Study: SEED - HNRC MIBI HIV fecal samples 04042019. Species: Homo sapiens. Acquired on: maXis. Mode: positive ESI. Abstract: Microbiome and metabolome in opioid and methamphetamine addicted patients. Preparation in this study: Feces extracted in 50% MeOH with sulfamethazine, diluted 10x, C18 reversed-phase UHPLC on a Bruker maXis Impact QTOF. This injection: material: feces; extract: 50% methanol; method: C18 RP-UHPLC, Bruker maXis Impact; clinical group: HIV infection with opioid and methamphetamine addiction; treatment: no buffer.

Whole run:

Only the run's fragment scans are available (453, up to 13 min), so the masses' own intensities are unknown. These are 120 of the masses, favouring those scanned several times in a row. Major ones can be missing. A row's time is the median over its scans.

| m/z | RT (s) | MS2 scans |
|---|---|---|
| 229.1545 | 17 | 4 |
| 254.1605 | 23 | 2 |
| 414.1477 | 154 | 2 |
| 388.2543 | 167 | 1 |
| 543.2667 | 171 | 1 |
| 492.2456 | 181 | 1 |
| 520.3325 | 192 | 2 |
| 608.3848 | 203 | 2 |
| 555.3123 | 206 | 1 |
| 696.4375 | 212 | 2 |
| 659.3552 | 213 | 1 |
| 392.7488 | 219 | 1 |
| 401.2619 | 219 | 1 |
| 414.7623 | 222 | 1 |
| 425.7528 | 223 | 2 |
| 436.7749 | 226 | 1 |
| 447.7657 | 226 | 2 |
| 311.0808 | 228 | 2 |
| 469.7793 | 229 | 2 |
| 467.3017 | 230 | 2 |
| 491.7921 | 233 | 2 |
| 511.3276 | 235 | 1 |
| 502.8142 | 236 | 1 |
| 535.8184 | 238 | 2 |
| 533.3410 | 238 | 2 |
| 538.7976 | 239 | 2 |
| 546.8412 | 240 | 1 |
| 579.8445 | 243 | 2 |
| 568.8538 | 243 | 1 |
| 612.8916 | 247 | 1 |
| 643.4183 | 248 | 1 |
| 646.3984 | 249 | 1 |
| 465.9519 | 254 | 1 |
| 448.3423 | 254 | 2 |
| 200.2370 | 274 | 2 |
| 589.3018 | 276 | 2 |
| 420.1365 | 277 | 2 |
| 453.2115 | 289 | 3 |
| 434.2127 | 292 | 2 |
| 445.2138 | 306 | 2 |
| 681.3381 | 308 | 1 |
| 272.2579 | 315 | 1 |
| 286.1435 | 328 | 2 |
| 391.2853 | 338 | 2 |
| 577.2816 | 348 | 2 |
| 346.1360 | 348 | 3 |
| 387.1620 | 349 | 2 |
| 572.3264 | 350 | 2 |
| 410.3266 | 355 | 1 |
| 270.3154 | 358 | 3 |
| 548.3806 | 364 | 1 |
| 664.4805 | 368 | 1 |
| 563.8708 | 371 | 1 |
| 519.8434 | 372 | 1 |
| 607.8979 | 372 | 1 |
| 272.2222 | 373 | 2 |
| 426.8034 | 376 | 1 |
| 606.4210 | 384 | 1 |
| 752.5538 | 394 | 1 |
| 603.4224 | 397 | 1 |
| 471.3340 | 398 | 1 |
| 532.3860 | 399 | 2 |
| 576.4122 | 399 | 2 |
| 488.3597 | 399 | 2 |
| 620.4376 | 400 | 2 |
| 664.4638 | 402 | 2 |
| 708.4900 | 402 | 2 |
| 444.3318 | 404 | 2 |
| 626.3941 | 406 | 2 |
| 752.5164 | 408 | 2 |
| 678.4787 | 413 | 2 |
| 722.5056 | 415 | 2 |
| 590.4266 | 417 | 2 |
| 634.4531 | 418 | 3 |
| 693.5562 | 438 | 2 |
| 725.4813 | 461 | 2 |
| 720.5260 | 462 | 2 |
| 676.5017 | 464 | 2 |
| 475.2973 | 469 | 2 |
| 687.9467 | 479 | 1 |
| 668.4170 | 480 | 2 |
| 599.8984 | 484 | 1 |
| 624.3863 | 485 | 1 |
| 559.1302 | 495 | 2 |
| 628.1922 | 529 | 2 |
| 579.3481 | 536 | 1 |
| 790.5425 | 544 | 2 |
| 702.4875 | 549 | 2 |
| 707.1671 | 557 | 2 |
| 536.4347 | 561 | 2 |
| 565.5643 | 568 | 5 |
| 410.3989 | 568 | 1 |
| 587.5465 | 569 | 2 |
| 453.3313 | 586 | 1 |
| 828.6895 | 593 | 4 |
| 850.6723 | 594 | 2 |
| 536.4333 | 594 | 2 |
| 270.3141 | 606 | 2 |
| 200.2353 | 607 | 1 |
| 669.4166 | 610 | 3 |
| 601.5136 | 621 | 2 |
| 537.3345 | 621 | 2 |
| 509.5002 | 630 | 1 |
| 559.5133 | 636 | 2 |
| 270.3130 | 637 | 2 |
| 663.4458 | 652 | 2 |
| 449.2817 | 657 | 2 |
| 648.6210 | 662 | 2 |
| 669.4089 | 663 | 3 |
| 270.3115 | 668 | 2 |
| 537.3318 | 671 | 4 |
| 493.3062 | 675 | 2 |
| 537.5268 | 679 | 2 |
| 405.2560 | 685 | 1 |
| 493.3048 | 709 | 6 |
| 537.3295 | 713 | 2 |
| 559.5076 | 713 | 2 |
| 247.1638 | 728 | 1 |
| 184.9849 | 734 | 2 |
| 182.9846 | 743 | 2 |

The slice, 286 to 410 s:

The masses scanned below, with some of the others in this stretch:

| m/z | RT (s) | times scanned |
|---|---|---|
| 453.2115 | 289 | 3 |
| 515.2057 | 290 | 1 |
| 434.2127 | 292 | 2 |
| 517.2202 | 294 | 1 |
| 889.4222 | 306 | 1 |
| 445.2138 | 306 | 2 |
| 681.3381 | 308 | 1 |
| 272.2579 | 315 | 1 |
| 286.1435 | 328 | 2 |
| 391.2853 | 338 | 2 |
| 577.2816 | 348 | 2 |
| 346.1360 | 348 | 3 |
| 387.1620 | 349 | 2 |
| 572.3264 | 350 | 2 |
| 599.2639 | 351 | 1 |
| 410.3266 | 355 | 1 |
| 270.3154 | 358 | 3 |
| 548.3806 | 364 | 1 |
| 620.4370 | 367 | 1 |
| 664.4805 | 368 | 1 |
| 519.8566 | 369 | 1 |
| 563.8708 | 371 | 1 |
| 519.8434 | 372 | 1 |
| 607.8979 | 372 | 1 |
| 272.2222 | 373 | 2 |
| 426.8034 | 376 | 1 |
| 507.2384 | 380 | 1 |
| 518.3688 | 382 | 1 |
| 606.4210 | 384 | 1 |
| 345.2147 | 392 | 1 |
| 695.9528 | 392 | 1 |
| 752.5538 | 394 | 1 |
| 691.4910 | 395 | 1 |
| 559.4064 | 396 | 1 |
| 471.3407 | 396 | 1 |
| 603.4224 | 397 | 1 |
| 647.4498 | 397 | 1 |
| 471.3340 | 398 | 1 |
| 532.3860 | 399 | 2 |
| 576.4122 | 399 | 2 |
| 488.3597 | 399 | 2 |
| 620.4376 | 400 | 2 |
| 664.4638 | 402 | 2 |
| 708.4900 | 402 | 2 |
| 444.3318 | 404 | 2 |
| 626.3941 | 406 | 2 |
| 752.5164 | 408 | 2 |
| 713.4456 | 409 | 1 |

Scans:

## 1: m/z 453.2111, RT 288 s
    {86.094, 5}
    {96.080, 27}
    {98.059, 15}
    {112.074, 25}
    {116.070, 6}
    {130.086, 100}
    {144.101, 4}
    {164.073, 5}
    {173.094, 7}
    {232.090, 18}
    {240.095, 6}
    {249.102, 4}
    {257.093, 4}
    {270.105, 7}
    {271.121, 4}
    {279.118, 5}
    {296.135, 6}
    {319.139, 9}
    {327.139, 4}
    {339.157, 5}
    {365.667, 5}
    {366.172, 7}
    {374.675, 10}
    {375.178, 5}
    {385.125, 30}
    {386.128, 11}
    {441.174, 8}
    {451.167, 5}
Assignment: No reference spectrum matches. No confident formula. By mass alone: 116.070 C5H10NO2+, 96.080 C6H10N+.

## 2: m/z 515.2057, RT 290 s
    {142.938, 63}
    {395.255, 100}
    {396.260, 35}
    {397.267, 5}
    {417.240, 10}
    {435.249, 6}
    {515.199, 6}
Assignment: Ion formula probably C29H33ClN2NaO3+. This ion alone may not settle the call. Much of the strong signal is not assigned to this ion.

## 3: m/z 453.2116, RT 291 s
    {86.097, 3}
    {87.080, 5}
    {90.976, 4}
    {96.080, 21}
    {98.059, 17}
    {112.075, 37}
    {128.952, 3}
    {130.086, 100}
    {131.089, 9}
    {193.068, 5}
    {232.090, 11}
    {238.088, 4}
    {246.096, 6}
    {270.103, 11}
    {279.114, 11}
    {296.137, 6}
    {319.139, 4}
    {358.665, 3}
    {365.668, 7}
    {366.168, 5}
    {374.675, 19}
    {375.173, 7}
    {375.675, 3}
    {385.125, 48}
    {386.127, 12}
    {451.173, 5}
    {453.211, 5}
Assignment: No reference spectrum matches. No confident formula. By mass alone: 96.080 C6H10N+, 87.080 C5H11O+.

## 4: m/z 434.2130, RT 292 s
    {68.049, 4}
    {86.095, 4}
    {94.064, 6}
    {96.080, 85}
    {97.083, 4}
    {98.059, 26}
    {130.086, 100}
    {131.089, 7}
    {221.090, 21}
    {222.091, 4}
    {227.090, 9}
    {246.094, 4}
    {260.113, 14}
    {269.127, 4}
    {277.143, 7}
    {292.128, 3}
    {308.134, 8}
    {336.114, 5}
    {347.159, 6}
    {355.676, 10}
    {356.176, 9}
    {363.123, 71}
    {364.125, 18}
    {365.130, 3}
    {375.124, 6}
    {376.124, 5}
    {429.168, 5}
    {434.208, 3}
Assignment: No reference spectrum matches. No confident formula. By mass alone: 130.086 C6H12NO2+, 96.080 C6H10N+, 94.064 C6H8N+.

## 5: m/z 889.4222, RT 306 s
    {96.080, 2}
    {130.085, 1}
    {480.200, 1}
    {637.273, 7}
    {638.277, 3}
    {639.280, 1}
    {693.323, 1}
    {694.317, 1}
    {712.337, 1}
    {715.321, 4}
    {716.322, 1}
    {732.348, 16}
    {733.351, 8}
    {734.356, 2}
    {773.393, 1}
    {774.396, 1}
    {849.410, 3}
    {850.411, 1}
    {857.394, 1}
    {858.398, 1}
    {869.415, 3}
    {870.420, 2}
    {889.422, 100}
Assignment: Likely Ledipasvir, COC(=O)NC(C(=O)N1CC2(CC2)CC1c1ncc(-c2ccc3c(c2)C(F)(F)c2cc(-c4ccc5nc(C6C7CCC(C7)N6C(=O)C(NC(=O)OC)C(C)C)[nH]c5c4)ccc2-3)[nH]1)C(C)C (C49H54F2N8O6, [M+H]+). Likely class: Fluorenes.
Fragment ions:
- 96.080 C6H10N+
- 130.085 C6H12NO2+ from *C(NC(=O)OC)C(C)C
- 849.410 C48H55F2N6O6+
- 857.394 C48H51F2N8O5+
- 869.415 C49H54FN8O6+
- 870.420 C49H55FN8O6+•
- 889.422 precursor
Ranked candidates for C49H54F2N8O6 [M+H]+:
- 0.87 Ledipasvir, COC(=O)NC(C(=O)N1CC2(CC2)CC1c1ncc(-c2ccc3c(c2)C(F)(F)c2cc(-c4ccc5nc(C6C7CCC(C7)N6C(=O)C(NC(=O)OC)C(C)C)[nH]c5c4)ccc2-3)[nH]1)C(C)C
- 0.13 not listed

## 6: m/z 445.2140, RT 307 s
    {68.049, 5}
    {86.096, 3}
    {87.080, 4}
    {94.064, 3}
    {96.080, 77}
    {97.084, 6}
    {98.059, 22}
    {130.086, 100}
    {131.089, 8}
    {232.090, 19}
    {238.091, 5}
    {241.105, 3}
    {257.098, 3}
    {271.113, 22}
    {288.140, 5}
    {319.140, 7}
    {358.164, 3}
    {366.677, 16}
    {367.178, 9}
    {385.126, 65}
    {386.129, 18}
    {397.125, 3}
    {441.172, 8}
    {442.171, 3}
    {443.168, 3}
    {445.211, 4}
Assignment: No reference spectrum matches. No confident formula. By mass alone: 96.080 C6H10N+, 68.049 C4H6N+.

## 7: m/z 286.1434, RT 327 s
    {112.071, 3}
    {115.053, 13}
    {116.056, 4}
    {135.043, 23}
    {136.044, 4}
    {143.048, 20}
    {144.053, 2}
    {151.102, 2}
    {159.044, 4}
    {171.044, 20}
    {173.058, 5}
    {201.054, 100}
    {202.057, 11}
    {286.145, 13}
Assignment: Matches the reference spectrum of Piperine. Formula C17H19NO3, ion [M+H]+, structure O=C(C=CC=Cc1ccc2c(c1)OCO2)N1CCCCC1. No standard was run, so an isomer is possible. (Alkaloids and derivatives).
Fragment ions:
- 115.053 C9H7+
- 135.043 C8H7O2+
- 143.048 C10H7O+
- 159.044 C10H7O2+
- 171.044 C11H7O2+
- 201.054 C12H9O3+ from *C(=O)C=CC=Cc1ccc2c(c1)OCO2
- 286.145 precursor

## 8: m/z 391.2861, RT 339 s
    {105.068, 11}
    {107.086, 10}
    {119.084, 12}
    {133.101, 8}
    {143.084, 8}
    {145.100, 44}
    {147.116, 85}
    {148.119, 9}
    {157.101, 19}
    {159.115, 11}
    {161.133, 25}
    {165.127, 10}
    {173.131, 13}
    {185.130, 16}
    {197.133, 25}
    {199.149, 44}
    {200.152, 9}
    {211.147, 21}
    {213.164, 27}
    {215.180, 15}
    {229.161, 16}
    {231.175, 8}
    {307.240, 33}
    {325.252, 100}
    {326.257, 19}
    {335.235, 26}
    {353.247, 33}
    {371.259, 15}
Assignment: [M+H]+ of C24H38O4; probably 12-Ketolithocholic acid, CC(CCC(=O)O)C1CCC2C3CCC4CC(O)CCC4(C)C3CC(=O)C12C or a near isomer. Likely class: Steroids and steroid derivatives.
Fragment ions:
- 107.086 C8H11+
- 119.084 C9H11+
- 133.101 C10H13+
- 143.084 C11H11+
- 145.100 C11H13+
- 147.116 C11H15+
- 157.101 C12H13+
- 159.115 C12H15+
- 165.127 C11H17O+
- 173.131 C13H17+
- 197.133 C15H17+
- 211.147 C16H19+
- 213.164 C16H21+
- 215.180 C16H23+
- 307.240 C23H31+
- 325.252 C23H33O+
Ranked candidates for C24H38O4 [M+H]+:
- 0.49 12-Ketolithocholic acid, CC(CCC(=O)O)C1CCC2C3CCC4CC(O)CCC4(C)C3CC(=O)C12C
- 0.04 7beta-Hydroxy-12-oxo-5beta-cholan-24-oic Acid, CC(CCC(=O)O)C1CCC2C3C(O)CC4CCCCC4(C)C3CC(=O)C12C
- 0.47 not listed

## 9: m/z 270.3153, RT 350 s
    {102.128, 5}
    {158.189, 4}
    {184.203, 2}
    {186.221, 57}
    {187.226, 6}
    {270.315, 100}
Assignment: Ion formula C18H40N+; adduct and structure open. Likely class: Organonitrogen compounds.
Fragment ions:
- 102.128 C6H16N+
- 158.189 C10H24N+
- 186.221 C12H28N+
- 270.315 precursor

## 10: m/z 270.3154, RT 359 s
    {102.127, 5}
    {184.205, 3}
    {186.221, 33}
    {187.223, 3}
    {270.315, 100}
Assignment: Ion formula C18H40N+; adduct and structure open. Likely class: Organonitrogen compounds.
Fragment ions:
- 102.127 C6H16N+
- 184.205 C12H26N+
- 186.221 C12H28N+
- 270.315 precursor

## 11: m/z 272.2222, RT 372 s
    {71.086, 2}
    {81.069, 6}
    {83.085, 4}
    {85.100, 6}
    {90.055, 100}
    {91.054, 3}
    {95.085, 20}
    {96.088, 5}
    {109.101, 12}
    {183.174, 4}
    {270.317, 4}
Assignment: Level 2: C15H29NO3 | [M+H]+ | C(CCCC)CCCCCCC(=O)NC(C)C(=O)O Ambiguous: N-Dodecanoyl-N-methylglycine fits too.
Fragment ions:
- 81.069 C6H9+
- 83.085 C6H11+
- 85.100 C6H13+
- 90.055 C3H8NO2+
- 91.054 C7H7+
- 95.085 C7H11+
- 109.101 C8H13+
- 183.174 C12H23O+

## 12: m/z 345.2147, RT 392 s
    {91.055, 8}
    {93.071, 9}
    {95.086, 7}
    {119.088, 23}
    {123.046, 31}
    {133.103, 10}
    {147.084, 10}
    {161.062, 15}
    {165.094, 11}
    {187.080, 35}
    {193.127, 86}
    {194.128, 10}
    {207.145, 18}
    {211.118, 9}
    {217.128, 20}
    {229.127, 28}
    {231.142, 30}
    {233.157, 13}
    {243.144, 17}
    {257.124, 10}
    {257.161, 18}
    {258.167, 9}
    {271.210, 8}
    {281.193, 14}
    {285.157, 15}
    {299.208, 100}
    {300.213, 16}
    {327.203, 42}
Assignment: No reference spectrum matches. No confident formula. Mass differences fit H2O to 327.203, CH2O2 to 299.208. By mass alone: 95.086 C7H11+.

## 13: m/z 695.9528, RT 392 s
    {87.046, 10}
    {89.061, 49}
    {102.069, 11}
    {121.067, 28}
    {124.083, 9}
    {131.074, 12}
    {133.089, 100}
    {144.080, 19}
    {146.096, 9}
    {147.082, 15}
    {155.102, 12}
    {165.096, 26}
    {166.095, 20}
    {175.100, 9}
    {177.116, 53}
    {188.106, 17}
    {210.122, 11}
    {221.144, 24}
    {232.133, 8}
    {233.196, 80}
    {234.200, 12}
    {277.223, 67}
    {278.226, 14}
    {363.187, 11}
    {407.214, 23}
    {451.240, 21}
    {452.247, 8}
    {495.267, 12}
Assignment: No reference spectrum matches. No confident formula. By mass alone: 146.096 C10H12N+, 144.080 C10H10N+.

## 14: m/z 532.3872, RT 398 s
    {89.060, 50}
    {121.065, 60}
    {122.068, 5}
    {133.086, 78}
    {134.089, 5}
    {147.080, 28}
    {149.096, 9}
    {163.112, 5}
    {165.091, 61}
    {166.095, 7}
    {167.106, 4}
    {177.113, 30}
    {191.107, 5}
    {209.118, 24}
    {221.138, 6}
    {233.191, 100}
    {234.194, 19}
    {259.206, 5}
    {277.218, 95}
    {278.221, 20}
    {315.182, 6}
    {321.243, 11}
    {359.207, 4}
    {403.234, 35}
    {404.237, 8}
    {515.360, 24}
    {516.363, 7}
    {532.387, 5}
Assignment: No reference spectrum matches. No confident formula. Mass differences fit NH3 to 515.360. By mass alone: 165.091 C10H13O2+, 149.096 C10H13O+, 133.086 C6H13O3+, 121.065 C8H9O+, 89.060 C4H9O2+.

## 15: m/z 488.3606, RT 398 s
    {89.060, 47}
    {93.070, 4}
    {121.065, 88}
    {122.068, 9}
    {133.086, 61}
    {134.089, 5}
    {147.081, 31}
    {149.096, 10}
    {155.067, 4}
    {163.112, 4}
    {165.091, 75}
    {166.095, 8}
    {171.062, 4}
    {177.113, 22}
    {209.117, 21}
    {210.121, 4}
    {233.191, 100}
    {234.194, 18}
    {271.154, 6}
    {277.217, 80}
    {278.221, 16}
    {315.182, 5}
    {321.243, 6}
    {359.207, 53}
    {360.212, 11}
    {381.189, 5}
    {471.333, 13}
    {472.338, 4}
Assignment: Ion formula C26H50NO7+; adduct and structure open. Likely class: Benzene and substituted derivatives.
Fragment ions:
- 93.070 C7H9+
- 121.065 C8H9O+
- 147.081 C10H11O+
- 149.096 C10H13O+
- 165.091 C10H13O2+
- 209.117 C12H17O3+
- 271.154 C14H23O5+

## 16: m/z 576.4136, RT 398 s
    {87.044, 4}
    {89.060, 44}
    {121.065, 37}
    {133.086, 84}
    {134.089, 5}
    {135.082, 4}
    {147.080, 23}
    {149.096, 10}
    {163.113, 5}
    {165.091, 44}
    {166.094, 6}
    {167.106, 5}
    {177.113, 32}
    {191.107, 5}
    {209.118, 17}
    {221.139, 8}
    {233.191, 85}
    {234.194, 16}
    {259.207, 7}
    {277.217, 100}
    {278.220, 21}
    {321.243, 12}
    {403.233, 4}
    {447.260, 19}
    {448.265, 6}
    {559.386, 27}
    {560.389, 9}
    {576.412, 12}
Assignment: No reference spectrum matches. No confident formula. Mass differences fit NH3 to 559.386. By mass alone: 149.096 C10H13O+, 133.086 C6H13O3+, 121.065 C8H9O+, 89.060 C4H9O2+.

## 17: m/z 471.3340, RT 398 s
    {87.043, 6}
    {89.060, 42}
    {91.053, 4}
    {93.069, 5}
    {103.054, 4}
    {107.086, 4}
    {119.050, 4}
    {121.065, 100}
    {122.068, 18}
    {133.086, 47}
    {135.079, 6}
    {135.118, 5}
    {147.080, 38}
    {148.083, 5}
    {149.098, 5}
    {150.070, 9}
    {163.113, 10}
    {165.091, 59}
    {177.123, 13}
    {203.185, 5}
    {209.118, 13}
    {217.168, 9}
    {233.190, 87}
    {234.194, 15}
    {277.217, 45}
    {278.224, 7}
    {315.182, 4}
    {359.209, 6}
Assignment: [M+H]+ of C26H46O7; best candidate, uncertain: CC(C)(C)CC(C)(C)c1ccc(OCCOCCOCCOCCOCCOCCO)cc1.
Fragment ions:
- 87.043 C4H7O2+
- 91.053 C7H7+
- 93.069 C7H9+
- 121.065 C8H9O+
- 147.080 C10H11O+
- 233.190 C16H25O+
- 277.217 C18H29O2+
Ranked candidates for C26H46O7 [M+H]+:
- 0.63 CC(C)(C)CC(C)(C)c1ccc(OCCOCCOCCOCCOCCOCCO)cc1
- 0.37 not listed

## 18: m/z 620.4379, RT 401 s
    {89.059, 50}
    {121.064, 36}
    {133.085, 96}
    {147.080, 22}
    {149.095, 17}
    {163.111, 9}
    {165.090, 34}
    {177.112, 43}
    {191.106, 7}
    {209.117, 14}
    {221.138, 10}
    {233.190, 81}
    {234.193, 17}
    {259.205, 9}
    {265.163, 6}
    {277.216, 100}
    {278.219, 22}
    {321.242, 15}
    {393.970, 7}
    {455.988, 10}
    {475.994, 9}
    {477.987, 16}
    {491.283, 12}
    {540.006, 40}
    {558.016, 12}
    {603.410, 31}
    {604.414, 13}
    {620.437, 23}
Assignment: [M+NH4]+ of C32H58O10; best candidate, uncertain: Igepal CA, CC(C)(C)CC(C)(C)c1ccc(OCCOCCOCCOCCOCCOCCOCCOCCOCCO)cc1. Likely class: Benzene and substituted derivatives.
Fragment ions:
- 89.059 C4H9O2+
- 121.064 C8H9O+
- 133.085 C6H13O3+
- 147.080 C10H11O+
- 149.095 C10H13O+
- 163.111 C11H15O+
- 165.090 C10H13O2+
- 177.112 C8H17O4+
- 191.106 C12H15O2+
- 209.117 C12H17O3+
- 221.138 C10H21O5+
- 233.190 C16H25O+
- 259.205 C18H27O+
- 265.163 C12H25O6+
- 277.216 C18H29O2+
- 321.242 C20H33O3+
- 491.283 C24H43O10+
- 603.410 C32H59O10+
- 620.437 precursor
Ranked candidates for C32H58O10 [M+NH4]+:
- 0.56 Igepal CA, CC(C)(C)CC(C)(C)c1ccc(OCCOCCOCCOCCOCCOCCOCCOCCOCCO)cc1
- 0.13 CCCCCCCCc1ccc(OCCOCCOCCOCCOCCOCCOCCOCCOCCO)cc1
- 0.31 not listed

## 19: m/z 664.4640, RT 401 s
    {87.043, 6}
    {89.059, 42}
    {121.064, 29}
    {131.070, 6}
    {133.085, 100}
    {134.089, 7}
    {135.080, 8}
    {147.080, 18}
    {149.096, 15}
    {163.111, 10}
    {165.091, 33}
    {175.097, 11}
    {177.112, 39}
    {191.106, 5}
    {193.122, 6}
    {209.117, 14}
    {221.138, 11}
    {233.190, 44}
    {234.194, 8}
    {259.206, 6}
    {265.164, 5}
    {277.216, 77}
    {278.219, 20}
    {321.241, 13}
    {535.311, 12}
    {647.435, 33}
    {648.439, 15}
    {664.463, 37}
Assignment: C34H66NO11+; most likely C34H62O11 as [M+NH4]+. No structure assigned.
Fragment ions:
- 87.043 C4H7O2+
- 89.059 C4H9O2+
- 121.064 C8H9O+
- 131.070 C6H11O3+
- 133.085 C6H13O3+
- 135.080 C9H11O+
- 147.080 C10H11O+
- 149.096 C10H13O+
- 163.111 C11H15O+
- 165.091 C10H13O2+
- 175.097 C8H15O4+
- 177.112 C8H17O4+
- 191.106 C12H15O2+
- 193.122 C12H17O2+
- 209.117 C12H17O3+
- 221.138 C10H21O5+
- 233.190 C16H25O+
- 259.206 C18H27O+
- 265.164 C12H25O6+
- 277.216 C18H29O2+
- 321.241 C20H33O3+
- 535.311 C26H47O11+
- 647.435 C34H63O11+
- 664.463 precursor
Ranked candidates for C34H62O11 [M+NH4]+:
- 0.47 Oxtoxynol-10, CC(C)(C)CC(C)(C)c1ccc(OCCOCCOCCOCCOCCOCCOCCOCCOCCOCCO)cc1
- 0.09 CCCCCCCCc1ccc(OCCOCCOCCOCCOCCOCCOCCOCCOCCOCCO)cc1
- 0.03 CCCCCC(C)(C)c1ccc(OCCOCCOCCOCCOCCOCCOCCOCCOCCOCCO)cc1
- 0.41 not listed

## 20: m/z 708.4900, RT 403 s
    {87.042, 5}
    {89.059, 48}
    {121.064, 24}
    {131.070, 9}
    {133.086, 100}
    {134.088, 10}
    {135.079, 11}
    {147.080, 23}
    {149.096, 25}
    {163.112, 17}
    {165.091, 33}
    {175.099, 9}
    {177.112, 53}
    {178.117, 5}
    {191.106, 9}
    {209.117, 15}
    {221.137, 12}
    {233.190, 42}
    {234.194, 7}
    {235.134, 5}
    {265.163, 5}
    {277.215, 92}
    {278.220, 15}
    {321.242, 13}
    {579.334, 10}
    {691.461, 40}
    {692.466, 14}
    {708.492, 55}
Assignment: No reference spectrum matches. Ranked ion formulas (unconfirmed): C36H70NO12+ 0.74. The first would be C36H66O12 as [M+NH4]+. Assuming C36H70NO12+: peaks explained: 691.461 C36H67O12+, 579.334 C28H51O12+, 321.242 C20H33O3+, 277.215 C18H29O2+, 265.163 C12H25O6+, 233.190 C16H25O+, 221.137 C10H21O5+, 209.117 C12H17O3+, 191.106 C12H15O2+, 177.112 C8H17O4+, 165.091 C10H13O2+, 163.112 C11H15O+, 149.096 C10H13O+, 147.080 C10H11O+, 135.079 C9H11O+, 133.086 C6H13O3+, 131.070 C6H11O3+, 121.064 C8H9O+, 89.059 C4H9O2+. Mass differences fit NH3 to 691.461.

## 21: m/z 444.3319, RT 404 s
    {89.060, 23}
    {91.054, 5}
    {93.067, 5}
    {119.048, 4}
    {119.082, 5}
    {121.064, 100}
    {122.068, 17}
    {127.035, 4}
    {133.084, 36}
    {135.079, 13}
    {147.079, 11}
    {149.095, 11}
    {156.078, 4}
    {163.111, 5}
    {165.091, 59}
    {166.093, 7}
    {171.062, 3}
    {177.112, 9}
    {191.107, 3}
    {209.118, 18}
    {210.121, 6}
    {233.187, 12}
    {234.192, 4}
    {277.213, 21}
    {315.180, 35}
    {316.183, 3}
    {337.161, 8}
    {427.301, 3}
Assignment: [M+NH4]+ of C24H42O6; best candidate, uncertain: CC(C)(C)CC(C)(C)c1ccc(OCCOCCOCCOCCOCCO)cc1. Likely class: Benzene and substituted derivatives.
Fragment ions:
- 91.054 C7H7+
- 119.048 C8H7O+
- 121.064 C8H9O+
- 135.079 C9H11O+
- 147.079 C10H11O+
- 149.095 C10H13O+
- 163.111 C11H15O+
- 165.091 C10H13O2+
- 209.118 C12H17O3+
- 315.180 C16H27O6+
Ranked candidates for C24H42O6 [M+NH4]+:
- 0.67 CC(C)(C)CC(C)(C)c1ccc(OCCOCCOCCOCCOCCO)cc1
- 0.04 CCCCCC(C)(C)c1ccc(OCCOCCOCCOCCOCCO)cc1
- 0.29 not listed

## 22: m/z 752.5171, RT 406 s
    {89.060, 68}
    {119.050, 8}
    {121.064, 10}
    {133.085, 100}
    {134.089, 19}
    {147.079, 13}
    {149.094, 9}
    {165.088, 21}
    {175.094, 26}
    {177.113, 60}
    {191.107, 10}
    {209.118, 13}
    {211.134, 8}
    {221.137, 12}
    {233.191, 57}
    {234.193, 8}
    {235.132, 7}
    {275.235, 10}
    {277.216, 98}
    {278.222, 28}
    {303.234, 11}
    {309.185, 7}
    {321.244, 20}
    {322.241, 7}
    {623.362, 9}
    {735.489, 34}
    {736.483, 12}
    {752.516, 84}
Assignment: Ion formula probably C38H74NO13+.
Fragment ions:
- 89.060 C4H9O2+
- 121.064 C8H9O+
- 133.085 C6H13O3+
- 147.079 C10H11O+
- 209.118 C15H15N+•
- 221.137 C10H21O5+
- 235.132 C14H19O3+
- 275.235 C19H31O+
- 277.216 C18H29O2+
- 309.185 C21H25O2+
- 321.244 C23H31N+•
- 623.362 C30H55O13+
- 735.489 C38H71O13+
- 736.483 C37H70NO13+
- 752.516 precursor
Ranked candidates for C38H70O13 [M+NH4]+:
- 0.07 CCCCCCCCc1ccc(OCCOCCOCCOCCOCCOCCOCCOCCOCCOCCOCCOCCO)cc1
- 0.04 CC(C)(C)CC(C)(C)c1ccc(OCCOCCOCCOCCOCCOCCOCCOCCOCCOCCOCCOCCO)cc1
- 0.89 not listed

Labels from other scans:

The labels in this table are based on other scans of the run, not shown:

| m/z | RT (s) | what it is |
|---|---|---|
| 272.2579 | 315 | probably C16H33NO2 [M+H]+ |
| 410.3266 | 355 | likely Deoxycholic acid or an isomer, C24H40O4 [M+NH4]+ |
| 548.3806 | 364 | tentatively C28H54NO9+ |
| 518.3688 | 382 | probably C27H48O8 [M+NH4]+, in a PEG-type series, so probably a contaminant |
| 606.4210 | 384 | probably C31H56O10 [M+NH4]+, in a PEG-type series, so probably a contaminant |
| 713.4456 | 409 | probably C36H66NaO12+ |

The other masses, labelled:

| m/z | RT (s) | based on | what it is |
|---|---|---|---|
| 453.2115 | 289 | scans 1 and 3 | unlabelled |
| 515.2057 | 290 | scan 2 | tentatively C29H33ClN2NaO3+ (the spectrum may be mixed) |
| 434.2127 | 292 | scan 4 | unlabelled |
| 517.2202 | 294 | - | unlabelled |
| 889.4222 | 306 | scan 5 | likely Ledipasvir, C49H54F2N8O6 [M+H]+ |
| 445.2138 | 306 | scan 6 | unlabelled |
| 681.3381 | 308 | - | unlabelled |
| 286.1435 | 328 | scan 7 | putatively Piperine, C17H19NO3 [M+H]+ |
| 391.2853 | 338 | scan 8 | likely 12-Ketolithocholic acid or an isomer, C24H38O4 [M+H]+ |
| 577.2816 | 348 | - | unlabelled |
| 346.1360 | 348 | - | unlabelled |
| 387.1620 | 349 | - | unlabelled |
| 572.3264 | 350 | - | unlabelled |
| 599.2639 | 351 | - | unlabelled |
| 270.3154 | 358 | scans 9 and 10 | C18H40N+ |
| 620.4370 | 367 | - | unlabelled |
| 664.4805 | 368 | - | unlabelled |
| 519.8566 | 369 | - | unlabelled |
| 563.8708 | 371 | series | likely an ethoxylated polymer, one of a series 44.026 Da apart in neutral mass |
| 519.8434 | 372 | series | likely an ethoxylated polymer, one of a series 44.026 Da apart in neutral mass |
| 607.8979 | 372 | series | likely an ethoxylated polymer, one of a series 44.026 Da apart in neutral mass |
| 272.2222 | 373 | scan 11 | putatively CCCCCCCCCCCC(=O)NC(C)C(=O)O or an isomer, C15H29NO3 [M+H]+ |
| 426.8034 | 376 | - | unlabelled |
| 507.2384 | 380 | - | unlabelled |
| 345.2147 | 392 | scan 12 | unlabelled |
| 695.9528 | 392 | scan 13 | unlabelled |
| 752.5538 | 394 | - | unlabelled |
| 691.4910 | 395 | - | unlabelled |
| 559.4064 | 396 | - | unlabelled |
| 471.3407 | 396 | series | likely an ethoxylated polymer, one of a series 44.026 Da apart in neutral mass |
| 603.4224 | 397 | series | likely an ethoxylated polymer, one of a series 44.026 Da apart in neutral mass |
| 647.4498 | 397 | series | likely an ethoxylated polymer, one of a series 44.026 Da apart in neutral mass |
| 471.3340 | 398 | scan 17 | tentatively CC(C)(C)CC(C)(C)c1ccc(OCCOCCOCCOCCOCCOCCO)cc1, C26H46O7 [M+H]+, usually a lab contaminant |
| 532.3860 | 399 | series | likely an ethoxylated polymer, one of a series 44.026 Da apart in neutral mass |
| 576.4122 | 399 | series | likely an ethoxylated polymer, one of a series 44.026 Da apart in neutral mass |
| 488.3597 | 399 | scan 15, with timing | probably [M+NH4]+ of the molecule that gives 471.3340 (C26H46O7), usually a lab contaminant |
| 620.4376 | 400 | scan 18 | tentatively Igepal CA, C32H58O10 [M+NH4]+, usually a lab contaminant |
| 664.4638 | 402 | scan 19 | probably C34H62O11 [M+NH4]+, in a PEG-type series, so probably a contaminant |
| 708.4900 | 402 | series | likely an ethoxylated polymer, one of a series 44.026 Da apart in neutral mass |
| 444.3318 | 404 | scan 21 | tentatively CC(C)(C)CC(C)(C)c1ccc(OCCOCCOCCOCCOCCO)cc1, C24H42O6 [M+NH4]+, usually a lab contaminant |
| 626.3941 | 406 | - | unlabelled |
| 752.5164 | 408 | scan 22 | tentatively C38H74NO13+, in a PEG-type series, so probably a contaminant |

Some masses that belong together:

- At 398 s, 2 masses probably come from one molecule, tentatively CC(C)(C)CC(C)(C)c1ccc(OCCOCCOCCOCCOCCOCCO)cc1 (C26H46O7), usually a lab contaminant: 471.3340 [M+H]+ and 488.3597 [M+NH4]+.